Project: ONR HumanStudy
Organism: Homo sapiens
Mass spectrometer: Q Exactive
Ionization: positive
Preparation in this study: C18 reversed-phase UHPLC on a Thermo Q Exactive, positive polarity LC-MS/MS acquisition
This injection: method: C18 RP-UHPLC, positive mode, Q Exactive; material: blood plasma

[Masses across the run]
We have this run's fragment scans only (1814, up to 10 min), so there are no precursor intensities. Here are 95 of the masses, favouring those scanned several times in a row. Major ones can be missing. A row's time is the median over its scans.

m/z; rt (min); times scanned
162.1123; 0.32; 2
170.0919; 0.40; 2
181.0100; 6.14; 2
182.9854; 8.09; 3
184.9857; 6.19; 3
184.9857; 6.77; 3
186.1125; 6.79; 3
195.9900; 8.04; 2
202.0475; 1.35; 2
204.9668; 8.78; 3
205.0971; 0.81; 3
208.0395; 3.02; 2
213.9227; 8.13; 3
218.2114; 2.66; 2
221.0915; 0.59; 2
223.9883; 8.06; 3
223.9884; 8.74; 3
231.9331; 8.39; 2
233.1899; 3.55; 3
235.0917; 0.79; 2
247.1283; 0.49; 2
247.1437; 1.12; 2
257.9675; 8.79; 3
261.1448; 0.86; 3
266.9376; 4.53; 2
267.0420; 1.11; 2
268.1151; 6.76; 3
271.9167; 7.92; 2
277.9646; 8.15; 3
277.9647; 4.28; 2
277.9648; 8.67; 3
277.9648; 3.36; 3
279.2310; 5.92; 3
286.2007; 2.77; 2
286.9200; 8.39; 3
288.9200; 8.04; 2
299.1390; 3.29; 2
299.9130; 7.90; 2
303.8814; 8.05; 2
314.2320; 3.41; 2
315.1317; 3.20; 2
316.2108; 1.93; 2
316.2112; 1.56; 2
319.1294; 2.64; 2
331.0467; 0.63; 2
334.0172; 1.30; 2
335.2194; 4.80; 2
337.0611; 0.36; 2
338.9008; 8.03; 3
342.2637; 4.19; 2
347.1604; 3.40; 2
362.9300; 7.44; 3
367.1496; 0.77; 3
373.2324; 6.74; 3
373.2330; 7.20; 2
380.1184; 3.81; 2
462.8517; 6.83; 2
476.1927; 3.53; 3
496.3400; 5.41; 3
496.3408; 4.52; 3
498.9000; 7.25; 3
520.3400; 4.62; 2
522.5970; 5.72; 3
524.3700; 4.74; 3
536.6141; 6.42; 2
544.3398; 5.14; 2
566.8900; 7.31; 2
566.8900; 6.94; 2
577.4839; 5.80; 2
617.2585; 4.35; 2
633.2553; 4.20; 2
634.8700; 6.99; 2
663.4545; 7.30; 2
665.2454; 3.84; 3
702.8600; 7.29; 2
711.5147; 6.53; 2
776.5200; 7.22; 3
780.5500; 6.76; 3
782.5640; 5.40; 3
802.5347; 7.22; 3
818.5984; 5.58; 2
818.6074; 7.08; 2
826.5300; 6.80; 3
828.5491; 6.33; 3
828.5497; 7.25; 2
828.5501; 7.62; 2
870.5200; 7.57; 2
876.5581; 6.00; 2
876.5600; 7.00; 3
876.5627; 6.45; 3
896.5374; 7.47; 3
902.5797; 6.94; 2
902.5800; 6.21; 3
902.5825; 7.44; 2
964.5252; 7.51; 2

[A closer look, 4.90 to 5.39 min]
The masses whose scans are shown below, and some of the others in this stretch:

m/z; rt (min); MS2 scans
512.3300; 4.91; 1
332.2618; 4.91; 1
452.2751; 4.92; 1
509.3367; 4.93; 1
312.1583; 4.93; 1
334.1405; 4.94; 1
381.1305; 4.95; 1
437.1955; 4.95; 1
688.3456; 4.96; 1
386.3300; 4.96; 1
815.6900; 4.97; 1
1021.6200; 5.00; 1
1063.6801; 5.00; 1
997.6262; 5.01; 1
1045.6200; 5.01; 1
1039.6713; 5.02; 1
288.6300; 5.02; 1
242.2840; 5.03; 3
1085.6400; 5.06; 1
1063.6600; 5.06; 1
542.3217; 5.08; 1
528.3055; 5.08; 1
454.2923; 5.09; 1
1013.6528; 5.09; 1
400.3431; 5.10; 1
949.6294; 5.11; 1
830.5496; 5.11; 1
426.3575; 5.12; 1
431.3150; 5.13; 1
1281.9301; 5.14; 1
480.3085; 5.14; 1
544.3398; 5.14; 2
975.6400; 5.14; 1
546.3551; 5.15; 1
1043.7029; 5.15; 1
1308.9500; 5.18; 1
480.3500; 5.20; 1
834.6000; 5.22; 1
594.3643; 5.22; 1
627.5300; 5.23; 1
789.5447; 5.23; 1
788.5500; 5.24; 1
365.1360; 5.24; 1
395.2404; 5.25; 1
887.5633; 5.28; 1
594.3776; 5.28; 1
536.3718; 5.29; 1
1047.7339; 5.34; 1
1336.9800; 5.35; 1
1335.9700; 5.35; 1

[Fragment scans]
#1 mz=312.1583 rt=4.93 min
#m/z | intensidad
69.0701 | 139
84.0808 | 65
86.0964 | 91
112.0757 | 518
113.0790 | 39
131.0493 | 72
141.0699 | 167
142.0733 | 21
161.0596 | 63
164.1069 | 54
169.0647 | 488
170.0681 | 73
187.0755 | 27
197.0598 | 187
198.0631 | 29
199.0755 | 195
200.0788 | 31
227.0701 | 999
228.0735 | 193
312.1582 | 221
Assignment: Likely Piperettine, O=C(C=CC=CC=Cc1ccc2c(c1)OCO2)N1CCCCC1 (C19H21NO3, [M+H]+).
Candidates for C19H21NO3 [M+H]+, with the chance of each:
  0.72 Piperettine, O=C(C=CC=CC=Cc1ccc2c(c1)OCO2)N1CCCCC1
  0.28 something else
Peak formulas, by exact mass:
  69.0701 C5H9+
  84.0808 C5H10N+ tetrahydropyridinium (piperidine type)
  86.0964 C5H12N+ from *N1CCCCC1
  112.0757 C6H10NO+ from *C(=O)N1CCCCC1
  131.0493 C9H7O+
  141.0699 C11H9+
  161.0596 C10H9O2+
  164.1069 C10H14NO+ from *C=CC=CC(=O)N1CCCCC1
  169.0647 C12H9O+
  197.0598 C13H9O2+
  199.0755 C13H11O2+ from *C=CC=CC=Cc1ccc2c(c1)OCO2
  227.0701 C14H11O3+ from *C(=O)C=CC=CC=Cc1ccc2c(c1)OCO2
  312.1582 C19H22NO3+ (precursor)

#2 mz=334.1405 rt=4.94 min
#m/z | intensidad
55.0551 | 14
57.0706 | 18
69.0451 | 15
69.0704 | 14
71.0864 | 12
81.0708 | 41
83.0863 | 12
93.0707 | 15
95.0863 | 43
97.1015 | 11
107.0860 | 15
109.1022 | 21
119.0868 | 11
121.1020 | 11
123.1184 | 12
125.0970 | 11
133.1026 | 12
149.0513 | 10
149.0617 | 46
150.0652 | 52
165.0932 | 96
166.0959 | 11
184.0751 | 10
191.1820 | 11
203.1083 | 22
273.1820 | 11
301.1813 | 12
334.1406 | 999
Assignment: Comes out with scan 1, and together they fit one molecule, C19H21NO3, as [M+H]+ there and [M+Na]+ here. That would make the ion C19H21NNaO3+.
Peak formulas, by exact mass:
  55.0551 C4H7+
  57.0706 C4H9+
  69.0704 C5H9+
  71.0864 C5H11+
  81.0708 C6H9+
  83.0863 C6H11+
  93.0707 C7H9+
  95.0863 C7H11+
  97.1015 C7H13+
  107.0860 C8H11+
  109.1022 C8H13+
  121.1020 C9H13+
  125.0970 C8H13O+
  184.0751 C12H10NO+
  334.1406 C19H21NNaO3+ (precursor)

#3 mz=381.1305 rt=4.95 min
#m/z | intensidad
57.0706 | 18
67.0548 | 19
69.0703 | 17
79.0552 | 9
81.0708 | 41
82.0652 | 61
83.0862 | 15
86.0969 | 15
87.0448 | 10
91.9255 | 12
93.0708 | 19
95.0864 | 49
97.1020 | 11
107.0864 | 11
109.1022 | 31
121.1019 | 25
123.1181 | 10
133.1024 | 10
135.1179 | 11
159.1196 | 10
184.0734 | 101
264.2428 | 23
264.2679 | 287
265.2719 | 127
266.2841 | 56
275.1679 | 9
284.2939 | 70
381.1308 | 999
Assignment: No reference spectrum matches. Formula: undetermined. Small ions: 121.1019 C9H13+, 109.1022 C8H13+, 95.0864 C7H11+, 93.0708 C7H9+, 86.0969 C5H12N+, 83.0862 C6H11+, 82.0652 C5H8N+, 81.0708 C6H9+, 69.0703 C5H9+, 67.0548 C5H7+, 57.0706 C4H9+.

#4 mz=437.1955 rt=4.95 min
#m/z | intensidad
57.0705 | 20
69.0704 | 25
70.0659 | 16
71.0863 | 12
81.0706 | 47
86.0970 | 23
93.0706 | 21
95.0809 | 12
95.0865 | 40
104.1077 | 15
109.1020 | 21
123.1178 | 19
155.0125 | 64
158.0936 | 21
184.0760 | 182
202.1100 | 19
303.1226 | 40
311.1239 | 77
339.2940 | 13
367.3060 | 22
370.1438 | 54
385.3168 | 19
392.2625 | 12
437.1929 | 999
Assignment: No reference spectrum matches. Formula: undetermined. Small ions: 123.1178 C9H15+, 109.1020 C8H13+, 104.1077 C5H14NO+, 95.0865 C7H11+, 93.0706 C7H9+, 86.0970 C5H12N+, 81.0706 C6H9+, 71.0863 C5H11+, 70.0659 C4H8N+, 69.0704 C5H9+, 57.0705 C4H9+.

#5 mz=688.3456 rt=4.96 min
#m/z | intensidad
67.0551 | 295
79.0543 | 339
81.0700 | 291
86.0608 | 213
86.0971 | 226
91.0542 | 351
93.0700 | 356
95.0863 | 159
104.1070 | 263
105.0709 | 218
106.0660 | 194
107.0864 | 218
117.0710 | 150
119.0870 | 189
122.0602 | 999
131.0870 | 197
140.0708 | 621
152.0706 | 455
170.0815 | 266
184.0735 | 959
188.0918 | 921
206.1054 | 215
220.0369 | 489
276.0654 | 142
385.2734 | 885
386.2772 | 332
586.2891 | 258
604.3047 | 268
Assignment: C33H55NO12P+; most likely C33H54NO12P as [M+H]+. No structure assigned. This scan alone may not settle the call.
Candidates for C33H54NO12P [M+H]+, with the chance of each:
  0.26 CCC=CCC=CCC=CCC=CCC=CCC=CCCC(=O)OCC(O)COP(=O)(O)OCCNCC1(O)OCC(O)C(O)C1O
  0.21 CCC=CCC=CCC=CCC=CCC=CCC=CCCC(=O)OC(CO)COP(=O)(O)OCCNCC1(O)OCC(O)C(O)C1O
  0.53 something else
Peak formulas, by exact mass:
  67.0551 C5H7+
  79.0543 C6H7+
  81.0700 C6H9+
  86.0608 C4H8NO+
  86.0971 C5H12N+
  91.0542 C7H7+
  93.0700 C7H9+
  95.0863 C7H11+
  104.1070 C5H14NO+
  105.0709 C8H9+
  106.0660 C7H8N+
  107.0864 C8H11+
  122.0602 C7H8NO+
  140.0708 C7H10NO2+
  152.0706 C8H10NO2+
  170.0815 C8H12NO3+
  184.0735 C5H15NO4P+
  188.0918 C8H14NO4+
  220.0369 C7H11NO5P+
  276.0654 C17H10NO3+
  604.3047 C32H47NO8P+

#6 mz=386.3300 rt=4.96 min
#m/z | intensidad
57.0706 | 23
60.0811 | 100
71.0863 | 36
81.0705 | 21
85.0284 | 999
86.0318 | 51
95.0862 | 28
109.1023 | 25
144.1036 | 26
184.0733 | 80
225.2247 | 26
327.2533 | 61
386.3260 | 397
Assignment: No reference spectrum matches. Formula: undetermined. Small ions: 85.0284 C4H5O2+, 60.0811 C3H10N+. Commonly read as 85.0284 (the acylcarnitine marker), though other structures fit.

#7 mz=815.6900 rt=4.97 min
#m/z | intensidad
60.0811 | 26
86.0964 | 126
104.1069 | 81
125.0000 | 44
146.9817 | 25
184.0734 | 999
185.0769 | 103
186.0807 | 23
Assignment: [M+H]+ of SM 42:2;O2, C47H93N2O6P. What was isolated is the M+2 isotope of that ion.

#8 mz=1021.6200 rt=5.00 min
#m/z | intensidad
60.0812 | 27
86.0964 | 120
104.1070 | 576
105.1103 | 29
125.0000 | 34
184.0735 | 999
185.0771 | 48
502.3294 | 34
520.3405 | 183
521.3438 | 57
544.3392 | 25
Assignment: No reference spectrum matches. Formula: undetermined. Small ions: 104.1070 C5H14NO+, 86.0964 C5H12N+. Commonly read as 104.1070 (choline), though other structures fit.

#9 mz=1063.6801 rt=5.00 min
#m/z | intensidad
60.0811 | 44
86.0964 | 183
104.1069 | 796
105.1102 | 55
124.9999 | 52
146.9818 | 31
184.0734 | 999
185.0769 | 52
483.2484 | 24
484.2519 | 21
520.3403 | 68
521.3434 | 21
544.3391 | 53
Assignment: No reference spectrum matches. Formula: undetermined. Small ions: 104.1069 C5H14NO+, 86.0964 C5H12N+. Commonly read as 104.1069 (choline), though other structures fit.

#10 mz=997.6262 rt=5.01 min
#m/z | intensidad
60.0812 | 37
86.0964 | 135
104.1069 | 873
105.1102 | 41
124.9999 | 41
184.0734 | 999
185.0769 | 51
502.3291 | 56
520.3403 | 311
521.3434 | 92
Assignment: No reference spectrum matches. Formula: undetermined. Small ions: 104.1069 C5H14NO+, 86.0964 C5H12N+. Commonly read as 104.1069 (choline), though other structures fit.

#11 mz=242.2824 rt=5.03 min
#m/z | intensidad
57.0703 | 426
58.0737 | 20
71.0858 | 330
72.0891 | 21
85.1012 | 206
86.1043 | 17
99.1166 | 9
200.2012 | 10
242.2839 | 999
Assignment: The ion is C16H36N+. Likely class: Organonitrogen compounds.
Peak formulas, by exact mass:
  57.0703 C4H9+
  71.0858 C5H11+
  85.1012 C6H13+
  242.2839 C16H36N+ (precursor)

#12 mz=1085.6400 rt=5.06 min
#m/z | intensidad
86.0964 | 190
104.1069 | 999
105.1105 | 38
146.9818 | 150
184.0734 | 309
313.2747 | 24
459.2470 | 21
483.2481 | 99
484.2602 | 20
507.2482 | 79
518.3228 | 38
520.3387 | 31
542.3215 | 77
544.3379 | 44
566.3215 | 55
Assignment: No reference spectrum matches. Formula: undetermined. Small ions: 104.1069 C5H14NO+, 86.0964 C5H12N+. Commonly read as 104.1069 (choline), though other structures fit.

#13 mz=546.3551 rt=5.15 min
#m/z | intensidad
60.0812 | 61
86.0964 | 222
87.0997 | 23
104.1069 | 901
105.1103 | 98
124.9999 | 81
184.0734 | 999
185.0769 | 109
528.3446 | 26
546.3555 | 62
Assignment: [M+H]+ of LPC 20:3, C28H52NO7P (rule-based lipid annotation).
Peak formulas, by exact mass:
  60.0812 C3H10N+
  86.0964 C5H12N+
  104.1069 C5H14NO+
  124.9999 C2H6O4P+
  184.0734 C5H15NO4P+
  546.3555 C28H53NO7P+ (precursor)

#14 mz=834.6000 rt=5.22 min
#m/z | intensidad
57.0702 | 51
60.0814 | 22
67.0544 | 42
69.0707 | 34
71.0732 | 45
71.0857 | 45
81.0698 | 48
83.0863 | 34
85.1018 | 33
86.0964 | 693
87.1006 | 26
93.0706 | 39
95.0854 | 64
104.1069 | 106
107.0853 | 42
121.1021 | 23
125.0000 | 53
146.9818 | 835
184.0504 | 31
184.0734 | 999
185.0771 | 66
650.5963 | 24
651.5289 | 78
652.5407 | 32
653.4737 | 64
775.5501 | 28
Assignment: [M+H]+ of PC 40:6, C48H84NO8P.
Peak formulas, by exact mass:
  57.0702 C4H9+
  67.0544 C5H7+
  71.0857 C5H11+
  81.0698 C6H9+
  86.0964 C5H12N+
  95.0854 C7H11+
  104.1069 C5H14NO+
  107.0853 C8H11+
  125.0000 C2H6O4P+
  184.0734 C5H15NO4P+

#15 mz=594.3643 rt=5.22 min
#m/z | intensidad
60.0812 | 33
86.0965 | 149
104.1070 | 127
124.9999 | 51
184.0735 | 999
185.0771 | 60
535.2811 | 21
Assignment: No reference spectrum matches. Formula: undetermined. Small ions: 104.1070 C5H14NO+, 86.0965 C5H12N+.

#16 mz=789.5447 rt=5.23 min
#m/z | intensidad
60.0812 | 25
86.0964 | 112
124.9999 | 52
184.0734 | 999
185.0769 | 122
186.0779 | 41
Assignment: Likely the lipid PS 36:2 (C42H78NO10P, [M+H]+). What was isolated is the M+1 isotope of that ion.

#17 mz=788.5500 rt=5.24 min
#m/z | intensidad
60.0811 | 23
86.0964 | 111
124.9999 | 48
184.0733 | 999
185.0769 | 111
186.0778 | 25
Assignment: Likely the lipid PS 36:2 (C42H78NO10P, [M+H]+).
Peak formulas, by exact mass:
  86.0964 C5H12N+
  124.9999 C2H6O4P+
  184.0733 C5H15NO4P+

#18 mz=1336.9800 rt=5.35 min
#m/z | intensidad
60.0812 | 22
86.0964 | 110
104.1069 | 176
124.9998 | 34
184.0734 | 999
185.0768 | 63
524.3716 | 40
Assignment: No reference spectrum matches. Formula: undetermined. Small ions: 104.1069 C5H14NO+, 86.0964 C5H12N+. Commonly read as 104.1069 (choline), though other structures fit.

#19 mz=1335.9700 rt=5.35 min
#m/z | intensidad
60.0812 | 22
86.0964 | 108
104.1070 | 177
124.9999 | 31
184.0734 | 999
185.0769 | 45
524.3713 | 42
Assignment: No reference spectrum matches. Formula: undetermined. Small ions: 104.1070 C5H14NO+, 86.0964 C5H12N+. Commonly read as 104.1070 (choline), though other structures fit.

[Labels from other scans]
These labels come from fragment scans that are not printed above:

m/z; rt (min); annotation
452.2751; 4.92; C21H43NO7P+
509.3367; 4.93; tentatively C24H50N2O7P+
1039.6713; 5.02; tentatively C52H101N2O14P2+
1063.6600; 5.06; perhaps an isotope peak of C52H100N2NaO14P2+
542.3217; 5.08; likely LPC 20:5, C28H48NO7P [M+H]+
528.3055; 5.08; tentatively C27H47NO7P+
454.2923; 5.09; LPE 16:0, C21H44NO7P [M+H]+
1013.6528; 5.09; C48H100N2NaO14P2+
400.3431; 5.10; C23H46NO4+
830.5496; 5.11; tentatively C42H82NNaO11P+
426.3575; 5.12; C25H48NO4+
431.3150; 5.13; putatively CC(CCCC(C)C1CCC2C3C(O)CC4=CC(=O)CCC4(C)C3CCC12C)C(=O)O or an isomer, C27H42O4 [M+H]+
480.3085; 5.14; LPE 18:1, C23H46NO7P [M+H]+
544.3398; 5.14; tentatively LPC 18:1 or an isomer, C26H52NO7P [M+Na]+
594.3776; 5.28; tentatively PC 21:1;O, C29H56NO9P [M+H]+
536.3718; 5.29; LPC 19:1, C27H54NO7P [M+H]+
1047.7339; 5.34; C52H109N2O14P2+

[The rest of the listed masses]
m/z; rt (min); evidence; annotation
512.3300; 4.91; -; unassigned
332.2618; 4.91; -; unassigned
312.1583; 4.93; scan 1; likely Piperettine, C19H21NO3 [M+H]+
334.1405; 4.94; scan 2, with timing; probably [M+Na]+ of the molecule that gives 312.1583 (likely Piperettine)
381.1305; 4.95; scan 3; unassigned
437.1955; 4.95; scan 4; unassigned
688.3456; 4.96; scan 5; probably C33H54NO12P [M+H]+
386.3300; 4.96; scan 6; unassigned
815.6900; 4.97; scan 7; perhaps an isotope peak of C47H94N2O6P+
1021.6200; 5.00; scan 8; unassigned
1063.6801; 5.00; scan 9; unassigned
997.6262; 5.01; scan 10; unassigned
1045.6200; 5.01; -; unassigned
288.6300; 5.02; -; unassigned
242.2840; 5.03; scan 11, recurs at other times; C16H36N+ (perhaps background, or a peak's tail)
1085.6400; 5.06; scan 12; unassigned
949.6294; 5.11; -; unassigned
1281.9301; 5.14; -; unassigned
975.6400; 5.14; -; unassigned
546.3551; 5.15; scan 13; LPC 20:3, C28H52NO7P [M+H]+
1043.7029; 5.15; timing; probably [2M+H]+ of the molecule that gives 544.3398 (tentatively LPC 18:1 or an isomer)
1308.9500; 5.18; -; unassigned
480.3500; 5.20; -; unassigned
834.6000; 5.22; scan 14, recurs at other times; PC 40:6, C48H84NO8P [M+H]+ (perhaps background, or a peak's tail)
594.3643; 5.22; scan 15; unassigned
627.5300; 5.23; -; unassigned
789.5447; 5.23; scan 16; perhaps an isotope peak of C42H79NO10P+
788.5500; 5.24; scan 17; likely PS 36:2, C42H78NO10P [M+H]+
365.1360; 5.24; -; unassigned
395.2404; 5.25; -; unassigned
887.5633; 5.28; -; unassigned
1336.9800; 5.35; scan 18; unassigned
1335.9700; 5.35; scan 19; unassigned

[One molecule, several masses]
- At 4.93 min, 2 masses probably come from one molecule, likely Piperettine (C19H21NO3): 312.1583 [M+H]+ and 334.1405 [M+Na]+.
- At 5.14 min, 2 masses probably come from one molecule, tentatively LPC 18:1 or an isomer (C26H52NO7P): 544.3398 [M+Na]+ and 1043.7029 [2M+H]+.